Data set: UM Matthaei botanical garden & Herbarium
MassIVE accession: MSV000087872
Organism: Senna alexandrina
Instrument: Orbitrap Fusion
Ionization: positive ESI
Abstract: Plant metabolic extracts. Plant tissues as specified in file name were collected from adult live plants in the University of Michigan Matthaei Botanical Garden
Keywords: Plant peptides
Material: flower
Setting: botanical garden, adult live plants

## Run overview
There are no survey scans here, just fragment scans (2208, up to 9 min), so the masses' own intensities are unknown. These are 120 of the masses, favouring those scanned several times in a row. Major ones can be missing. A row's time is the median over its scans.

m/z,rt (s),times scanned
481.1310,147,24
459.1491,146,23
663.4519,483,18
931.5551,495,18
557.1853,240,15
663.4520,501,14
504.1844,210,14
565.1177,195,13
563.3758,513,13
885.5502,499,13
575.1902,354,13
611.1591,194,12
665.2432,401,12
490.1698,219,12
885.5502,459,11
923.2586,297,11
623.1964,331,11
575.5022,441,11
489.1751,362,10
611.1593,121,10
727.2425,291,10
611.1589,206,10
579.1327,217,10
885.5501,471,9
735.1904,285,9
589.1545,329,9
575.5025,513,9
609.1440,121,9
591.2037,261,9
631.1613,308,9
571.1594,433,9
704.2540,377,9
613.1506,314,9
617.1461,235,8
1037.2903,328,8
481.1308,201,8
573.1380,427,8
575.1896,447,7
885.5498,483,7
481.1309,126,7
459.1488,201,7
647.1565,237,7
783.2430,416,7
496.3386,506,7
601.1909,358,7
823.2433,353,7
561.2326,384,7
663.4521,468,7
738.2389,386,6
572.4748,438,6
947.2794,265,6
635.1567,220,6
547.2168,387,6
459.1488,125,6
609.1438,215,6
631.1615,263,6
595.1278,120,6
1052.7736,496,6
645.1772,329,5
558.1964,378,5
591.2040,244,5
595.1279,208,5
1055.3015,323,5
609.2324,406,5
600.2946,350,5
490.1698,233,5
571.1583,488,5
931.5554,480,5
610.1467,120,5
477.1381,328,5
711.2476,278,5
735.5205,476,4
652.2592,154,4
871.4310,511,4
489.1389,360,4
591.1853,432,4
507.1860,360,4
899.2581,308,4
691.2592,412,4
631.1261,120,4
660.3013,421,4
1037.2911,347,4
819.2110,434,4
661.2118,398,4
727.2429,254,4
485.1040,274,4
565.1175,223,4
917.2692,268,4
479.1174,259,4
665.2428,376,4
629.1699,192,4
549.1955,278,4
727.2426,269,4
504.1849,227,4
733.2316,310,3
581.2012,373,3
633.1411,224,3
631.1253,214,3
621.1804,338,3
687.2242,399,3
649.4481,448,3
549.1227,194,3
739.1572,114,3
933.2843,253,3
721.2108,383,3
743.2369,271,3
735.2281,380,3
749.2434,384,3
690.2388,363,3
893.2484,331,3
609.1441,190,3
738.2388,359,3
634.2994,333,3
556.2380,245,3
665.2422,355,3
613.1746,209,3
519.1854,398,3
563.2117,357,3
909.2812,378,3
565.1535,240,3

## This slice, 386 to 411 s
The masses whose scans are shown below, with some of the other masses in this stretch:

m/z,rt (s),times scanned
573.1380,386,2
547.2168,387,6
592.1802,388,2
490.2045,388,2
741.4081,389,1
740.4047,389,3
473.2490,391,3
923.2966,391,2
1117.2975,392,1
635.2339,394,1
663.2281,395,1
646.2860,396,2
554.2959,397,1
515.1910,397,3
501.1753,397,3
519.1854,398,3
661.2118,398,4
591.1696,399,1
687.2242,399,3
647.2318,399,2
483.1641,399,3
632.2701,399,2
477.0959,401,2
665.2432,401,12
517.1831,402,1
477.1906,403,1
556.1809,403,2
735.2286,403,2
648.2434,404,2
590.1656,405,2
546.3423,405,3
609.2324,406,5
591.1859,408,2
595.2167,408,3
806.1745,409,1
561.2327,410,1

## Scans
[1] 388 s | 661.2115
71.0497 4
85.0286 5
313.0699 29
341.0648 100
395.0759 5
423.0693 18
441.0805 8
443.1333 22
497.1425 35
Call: Ion formula probably C32H37O15+. Estimated probability 0.69.
Annotated peaks: 71.0497 = C4H7O+; 85.0286 = C4H5O2+; 313.0699 = C17H13O6+; 341.0648 = C18H13O7+; 395.0759 = C21H15O8+; 423.0693 = C22H15O9+; 441.0805 = C22H17O10+; 443.1333 = C23H23O9+; 497.1425 = C26H25O10+ loss of C6H12O5

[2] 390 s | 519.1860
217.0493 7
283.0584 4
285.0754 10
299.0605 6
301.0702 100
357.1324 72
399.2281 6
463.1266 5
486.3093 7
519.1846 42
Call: Likely formula C26H30O11 ([M+H]+, ion C26H31O11+). Estimated probability 0.81.
Possible structures for C26H30O11 [M+H]+ (probability): CC(C)=CCc1c(OC2OC(CO)C(O)C(O)C2O)cc2c(c1O)C(=O)C(c1ccc(O)cc1O)CO2 (35%); other (65%)
Annotated peaks: 217.0493 = C12H9O4+; 285.0754 = C16H13O5+; 299.0605 = C9H15O11+; 301.0702 = C16H13O6+; 357.1324 = C20H21O6+ loss of C6H10O5; 519.1846 = C26H31O11+ (precursor)

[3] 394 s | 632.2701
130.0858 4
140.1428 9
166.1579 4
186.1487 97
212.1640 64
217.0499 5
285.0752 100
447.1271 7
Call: Candidate ion formulas, none certain: C32H42NO12+, score 0.53. Assuming C32H42NO12+: assigned product ions: 447.1271 C22H23O10+, 285.0752 C16H13O5+, 217.0499 C12H9O4+, 212.1640 C12H22NO2+, 186.1487 C10H20NO2+.

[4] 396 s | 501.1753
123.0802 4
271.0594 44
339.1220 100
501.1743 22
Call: Likely formula C26H28O10 ([M+H]+, ion C26H29O10+). Estimated probability 0.72.
Annotated peaks: 123.0802 = C8H11O+; 271.0594 = C15H11O5+; 339.1220 = C20H19O5+ loss of C6H10O5; 501.1743 = C26H29O10+ (precursor)

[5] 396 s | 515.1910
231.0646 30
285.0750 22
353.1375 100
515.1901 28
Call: Ion formula probably C27H31O10+. Another ion of the same compound would help confirm this. Estimated probability 0.55.
Annotated peaks: 231.0646 = C13H11O4+; 285.0750 = C16H13O5+; 353.1375 = C21H21O5+ loss of C6H10O5; 515.1901 = C27H31O10+ (precursor)

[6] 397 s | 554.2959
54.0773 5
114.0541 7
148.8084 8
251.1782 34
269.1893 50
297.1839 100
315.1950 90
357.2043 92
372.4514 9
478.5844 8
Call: Likely formula C28H40O10 ([M+NH4]+, ion C28H44NO10+). Estimated probability 0.80.
Annotated peaks: 269.1893 = C19H25O+; 297.1839 = C20H25O2+; 315.1950 = C20H27O3+

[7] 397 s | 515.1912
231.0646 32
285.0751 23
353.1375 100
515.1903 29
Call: Ion formula probably C27H31O10+. Another ion of the same compound would help confirm this. Estimated probability 0.68.
Annotated peaks: 231.0646 = C13H11O4+; 285.0751 = C16H13O5+; 353.1375 = C21H21O5+ loss of C6H10O5; 515.1903 = C27H31O10+ (precursor)

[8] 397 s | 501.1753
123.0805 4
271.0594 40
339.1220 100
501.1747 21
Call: Ion formula probably C26H29O10+. Estimated probability 0.72.
Annotated peaks: 123.0805 = C8H11O+; 271.0594 = C15H11O5+; 339.1220 = C20H19O5+ loss of C6H10O5; 501.1747 = C26H29O10+ (precursor)

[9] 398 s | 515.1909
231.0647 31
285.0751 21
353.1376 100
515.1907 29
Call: Ion formula probably C27H31O10+. Another ion of the same compound would help confirm this. Estimated probability 0.58.
Annotated peaks: 231.0647 = C13H11O4+; 285.0751 = C16H13O5+; 353.1376 = C21H21O5+ loss of C6H10O5; 515.1907 = C27H31O10+ (precursor)

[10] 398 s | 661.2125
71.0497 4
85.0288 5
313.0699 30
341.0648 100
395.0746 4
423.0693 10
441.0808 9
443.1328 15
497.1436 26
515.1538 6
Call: Ion formula probably C32H37O15+. Estimated probability 0.69.
Annotated peaks: 71.0497 = C4H7O+; 85.0288 = C4H5O2+; 313.0699 = C17H13O6+; 341.0648 = C18H13O7+; 395.0746 = C21H15O8+; 423.0693 = C22H15O9+; 441.0808 = C22H17O10+; 443.1328 = C23H23O9+; 497.1436 = C26H25O10+ loss of C6H12O5; 515.1538 = C26H27O11+ loss of C6H10O4

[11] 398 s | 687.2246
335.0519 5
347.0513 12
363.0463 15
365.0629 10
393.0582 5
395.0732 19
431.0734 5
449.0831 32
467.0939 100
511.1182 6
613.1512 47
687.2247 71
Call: Ion formula probably C32H40NaO15+. Estimated probability 0.67.
Annotated peaks: 335.0519 = C17H12NaO6+; 365.0629 = C18H14NaO7+; 393.0582 = C19H14NaO8+; 395.0732 = C19H16NaO8+; 449.0831 = C22H18NaO9+; 467.0939 = C22H20NaO10+; 613.1512 = C28H30NaO14+ loss of C4H10O; 687.2247 = C32H40NaO15+ (precursor)

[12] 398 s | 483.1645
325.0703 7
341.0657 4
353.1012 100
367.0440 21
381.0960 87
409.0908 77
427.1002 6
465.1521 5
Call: Comes out with scan 2, and the two masses fit one molecule, C26H30O11, as [M+H]+ there and [M+H-2H2O]+ here. So this ion is probably C26H27O9+.
Annotated peaks: 325.0703 = C18H13O6+ loss of C8H14O3; 341.0657 = C18H13O7+ loss of C8H14O2; 353.1012 = C20H17O6+ loss of C6H10O3; 367.0440 = C19H11O8+ loss of C7H16O; 381.0960 = C21H17O7+ loss of C5H10O2; 409.0908 = C22H17O8+ loss of C4H10O

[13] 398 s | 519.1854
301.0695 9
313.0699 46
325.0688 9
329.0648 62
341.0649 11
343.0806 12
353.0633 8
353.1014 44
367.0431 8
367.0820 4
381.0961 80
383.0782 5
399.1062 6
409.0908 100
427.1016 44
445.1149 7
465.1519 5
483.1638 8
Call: Likely formula C26H30O11 ([M+H]+, ion C26H31O11+). Some main peaks are unassigned, so the spectrum may be mixed.

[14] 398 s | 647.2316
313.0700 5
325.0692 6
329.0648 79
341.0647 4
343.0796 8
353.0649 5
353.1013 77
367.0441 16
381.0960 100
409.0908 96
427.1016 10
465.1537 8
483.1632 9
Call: Likely formula C32H38O14 ([M+H]+, ion C32H39O14+). Estimated probability 0.92. Likely class: Flavonoids.
Annotated peaks: 313.0700 = C17H13O6+; 329.0648 = C17H13O7+; 341.0647 = C18H13O7+; 353.0649 = C19H13O7+; 353.1013 = C20H17O6+; 367.0441 = C19H11O8+; 381.0960 = C21H17O7+; 409.0908 = C22H17O8+; 427.1016 = C22H19O9+; 465.1537 = C26H25O8+ loss of C6H14O6; 483.1632 = C26H27O9+ loss of C6H12O5

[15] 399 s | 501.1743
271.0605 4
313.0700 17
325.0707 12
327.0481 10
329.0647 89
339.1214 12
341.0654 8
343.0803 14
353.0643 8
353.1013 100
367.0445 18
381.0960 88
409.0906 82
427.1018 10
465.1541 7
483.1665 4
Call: Ion formula probably C26H29O10+. Estimated probability 0.81.
Annotated peaks: 271.0605 = C15H11O5+; 313.0700 = C17H13O6+ loss of C9H16O4; 325.0707 = C18H13O6+ loss of C8H16O4; 329.0647 = C17H13O7+ loss of C9H16O3; 339.1214 = C20H19O5+ loss of C6H10O5; 341.0654 = C18H13O7+ loss of C8H16O3; 343.0803 = C18H15O7+ loss of C8H14O3; 353.0643 = C19H13O7+ loss of C7H16O3; 353.1013 = C20H17O6+ loss of C6H12O4; 381.0960 = C21H17O7+ loss of C5H12O3; 427.1018 = C22H19O9+ loss of C4H10O; 465.1541 = C26H25O8+ loss of 2 H2O; 483.1665 = C26H27O9+ loss of H2O

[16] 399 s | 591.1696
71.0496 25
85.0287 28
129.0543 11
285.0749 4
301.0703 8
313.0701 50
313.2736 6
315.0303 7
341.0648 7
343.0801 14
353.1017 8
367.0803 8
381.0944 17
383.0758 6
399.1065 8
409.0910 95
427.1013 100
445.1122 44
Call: Likely formula C28H30O14 ([M+H]+, ion C28H31O14+). Estimated probability 0.92. Likely class: Flavonoids.
Possible structures for C28H30O14 [M+H]+ (probability): COc1cc(-c2cc(=O)c3c(O)c(C4OC(C)C(O)C(=O)C4OC4OC(C)C(O)C(O)C4O)c(O)cc3o2)ccc1O (in silico) (12%); other (88%)
Annotated peaks: 71.0496 = C4H7O+; 85.0287 = C4H5O2+; 129.0543 = C6H9O3+; 285.0749 = C16H13O5+; 301.0703 = C16H13O6+; 313.0701 = C17H13O6+; 341.0648 = C18H13O7+; 343.0801 = C18H15O7+; 353.1017 = C20H17O6+; 367.0803 = C20H15O7+; 383.0758 = C20H15O8+; 399.1065 = C21H19O8+ loss of C7H12O6; 409.0910 = C22H17O8+ loss of C6H14O6; 427.1013 = C22H19O9+ loss of C6H12O5; 445.1122 = C22H21O10+ loss of C6H10O4

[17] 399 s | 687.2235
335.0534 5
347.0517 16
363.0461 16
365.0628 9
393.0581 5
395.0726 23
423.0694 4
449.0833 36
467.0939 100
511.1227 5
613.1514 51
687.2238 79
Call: Ion formula probably C32H40NaO15+. Estimated probability 0.67.
Annotated peaks: 335.0534 = C17H12NaO6+; 347.0517 = C18H12NaO6+; 365.0628 = C18H14NaO7+; 393.0581 = C19H14NaO8+; 395.0726 = C19H16NaO8+; 423.0694 = C20H16NaO9+; 449.0833 = C22H18NaO9+; 467.0939 = C22H20NaO10+; 511.1227 = C24H24NaO11+ loss of C8H16O4; 613.1514 = C28H30NaO14+ loss of C4H10O; 687.2238 = C32H40NaO15+ (precursor)

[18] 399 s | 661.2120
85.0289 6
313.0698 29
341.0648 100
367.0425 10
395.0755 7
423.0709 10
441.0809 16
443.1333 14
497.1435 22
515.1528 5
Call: Ion formula probably C32H37O15+. Estimated probability 0.69.
Annotated peaks: 85.0289 = C4H5O2+; 313.0698 = C17H13O6+; 341.0648 = C18H13O7+; 395.0755 = C21H15O8+; 423.0709 = C22H15O9+; 441.0809 = C22H17O10+; 443.1333 = C23H23O9+; 497.1435 = C26H25O10+ loss of C6H12O5; 515.1528 = C26H27O11+ loss of C6H10O4

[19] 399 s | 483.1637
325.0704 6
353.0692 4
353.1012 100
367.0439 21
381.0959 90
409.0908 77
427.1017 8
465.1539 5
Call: Comes out with scan 2, and together they fit one molecule, C26H30O11, as [M+H]+ there and [M+H-2H2O]+ here. So this ion is probably C26H27O9+.
Annotated peaks: 325.0704 = C18H13O6+ loss of C8H14O3; 353.1012 = C20H17O6+ loss of C6H10O3; 367.0439 = C19H11O8+ loss of C7H16O; 381.0959 = C21H17O7+ loss of C5H10O2; 409.0908 = C22H17O8+ loss of C4H10O; 427.1017 = C22H19O9+ loss of C4H8; 465.1539 = C26H25O8+ loss of H2O

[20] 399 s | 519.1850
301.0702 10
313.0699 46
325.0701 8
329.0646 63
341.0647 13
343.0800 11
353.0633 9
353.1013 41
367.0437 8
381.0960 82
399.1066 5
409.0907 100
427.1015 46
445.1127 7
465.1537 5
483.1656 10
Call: Likely formula C26H30O11 ([M+H]+, ion C26H31O11+). Some main peaks are unassigned, so the spectrum may be mixed.

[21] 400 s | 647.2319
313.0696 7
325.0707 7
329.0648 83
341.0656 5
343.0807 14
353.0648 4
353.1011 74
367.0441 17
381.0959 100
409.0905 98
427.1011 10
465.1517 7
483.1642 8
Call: Likely formula C32H38O14 ([M+H]+, ion C32H39O14+). Estimated probability 0.92. Likely class: Flavonoids.
Annotated peaks: 313.0696 = C17H13O6+; 325.0707 = C18H13O6+; 329.0648 = C17H13O7+; 341.0656 = C18H13O7+; 343.0807 = C18H15O7+; 353.0648 = C19H13O7+; 353.1011 = C20H17O6+; 367.0441 = C19H11O8+; 381.0959 = C21H17O7+; 409.0905 = C22H17O8+; 427.1011 = C22H19O9+; 483.1642 = C26H27O9+ loss of C6H12O5

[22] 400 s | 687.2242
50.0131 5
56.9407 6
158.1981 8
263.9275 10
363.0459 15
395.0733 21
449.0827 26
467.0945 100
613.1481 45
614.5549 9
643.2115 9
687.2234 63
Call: Ion formula probably C32H40NaO15+. Estimated probability 0.67.
Annotated peaks: 395.0733 = C19H16NaO8+; 449.0827 = C22H18NaO9+; 467.0945 = C22H20NaO10+; 687.2234 = C32H40NaO15+ (precursor)

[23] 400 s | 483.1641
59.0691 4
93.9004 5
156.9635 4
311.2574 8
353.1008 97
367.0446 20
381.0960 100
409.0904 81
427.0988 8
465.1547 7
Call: Appears at about the same time as scan 2, and the two masses fit one molecule, C26H30O11, as [M+H]+ there and [M+H-2H2O]+ here. The ion is then C26H27O9+.
Annotated peaks: 353.1008 = C20H17O6+ loss of C6H10O3; 367.0446 = C19H11O8+ loss of C7H16O; 381.0960 = C21H17O7+ loss of C5H10O2; 409.0904 = C22H17O8+ loss of C4H10O; 465.1547 = C26H25O8+ loss of H2O

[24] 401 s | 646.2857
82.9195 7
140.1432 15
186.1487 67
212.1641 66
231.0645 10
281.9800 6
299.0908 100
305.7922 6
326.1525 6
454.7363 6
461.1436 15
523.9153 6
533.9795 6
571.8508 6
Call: Fragments with one fitting formula: 140.1432 C9H18N+. Candidate ion formulas, none certain: C33H44NO12+, score 0.49.

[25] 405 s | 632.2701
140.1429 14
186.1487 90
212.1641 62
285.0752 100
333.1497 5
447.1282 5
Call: Fragments with one fitting formula: 140.1429 C9H18N+. Candidate ion formulas, none certain: C32H42NO12+, score 0.47.

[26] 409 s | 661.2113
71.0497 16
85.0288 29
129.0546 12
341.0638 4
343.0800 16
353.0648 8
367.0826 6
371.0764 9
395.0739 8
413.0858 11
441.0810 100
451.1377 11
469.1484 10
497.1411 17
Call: Likely formula C32H36O15 ([M+H]+, ion C32H37O15+). Estimated probability 0.92. Likely class: Flavonoids.
Annotated peaks: 71.0497 = C4H7O+; 85.0288 = C4H5O2+; 129.0546 = C6H9O3+; 343.0800 = C18H15O7+; 353.0648 = C19H13O7+; 367.0826 = C20H15O7+; 371.0764 = C19H15O8+; 413.0858 = C21H17O9+; 441.0810 = C22H17O10+; 451.1377 = C25H23O8+; 469.1484 = C25H25O9+ loss of C7H12O6

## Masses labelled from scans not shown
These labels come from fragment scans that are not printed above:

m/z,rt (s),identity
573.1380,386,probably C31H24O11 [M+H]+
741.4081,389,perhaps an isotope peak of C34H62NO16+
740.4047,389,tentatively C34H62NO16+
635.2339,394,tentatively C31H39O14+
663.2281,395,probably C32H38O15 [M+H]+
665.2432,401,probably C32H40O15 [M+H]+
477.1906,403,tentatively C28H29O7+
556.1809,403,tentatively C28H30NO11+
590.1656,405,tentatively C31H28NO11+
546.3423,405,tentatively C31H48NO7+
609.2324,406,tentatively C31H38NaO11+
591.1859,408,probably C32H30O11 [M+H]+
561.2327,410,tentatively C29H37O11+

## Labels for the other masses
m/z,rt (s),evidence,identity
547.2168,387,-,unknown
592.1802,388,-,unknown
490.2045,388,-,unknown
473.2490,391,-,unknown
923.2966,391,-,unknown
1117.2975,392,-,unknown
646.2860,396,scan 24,unknown
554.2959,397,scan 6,probably C28H40O10 [M+NH4]+
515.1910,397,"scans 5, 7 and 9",tentatively C27H31O10+
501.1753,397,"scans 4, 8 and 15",probably C26H28O10 [M+H]+
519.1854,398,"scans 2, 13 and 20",probably C26H30O11 [M+H]+
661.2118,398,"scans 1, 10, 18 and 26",probably C32H36O15 [M+H]+
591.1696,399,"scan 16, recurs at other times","probably C28H30O14 [M+H]+ (perhaps background, or a peak's tail)"
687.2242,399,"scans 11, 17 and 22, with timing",probably [M+Na]+ of the molecule that gives 665.2432 (C32H40O15)
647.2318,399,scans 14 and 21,probably C32H38O14 [M+H]+
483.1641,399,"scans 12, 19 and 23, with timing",probably [M+H-2H2O]+ of the molecule that gives 519.1854 (C26H30O11)
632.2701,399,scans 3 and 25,unknown
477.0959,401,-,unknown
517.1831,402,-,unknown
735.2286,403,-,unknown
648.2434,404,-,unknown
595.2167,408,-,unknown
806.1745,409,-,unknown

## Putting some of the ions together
- At 398 s, 2 masses probably come from one molecule, C26H30O11: 519.1854 [M+H]+ and 483.1641 [M+H-2H2O]+.
- At 401 s, 2 masses probably come from one molecule, C32H40O15: 665.2432 [M+H]+ and 687.2242 [M+Na]+.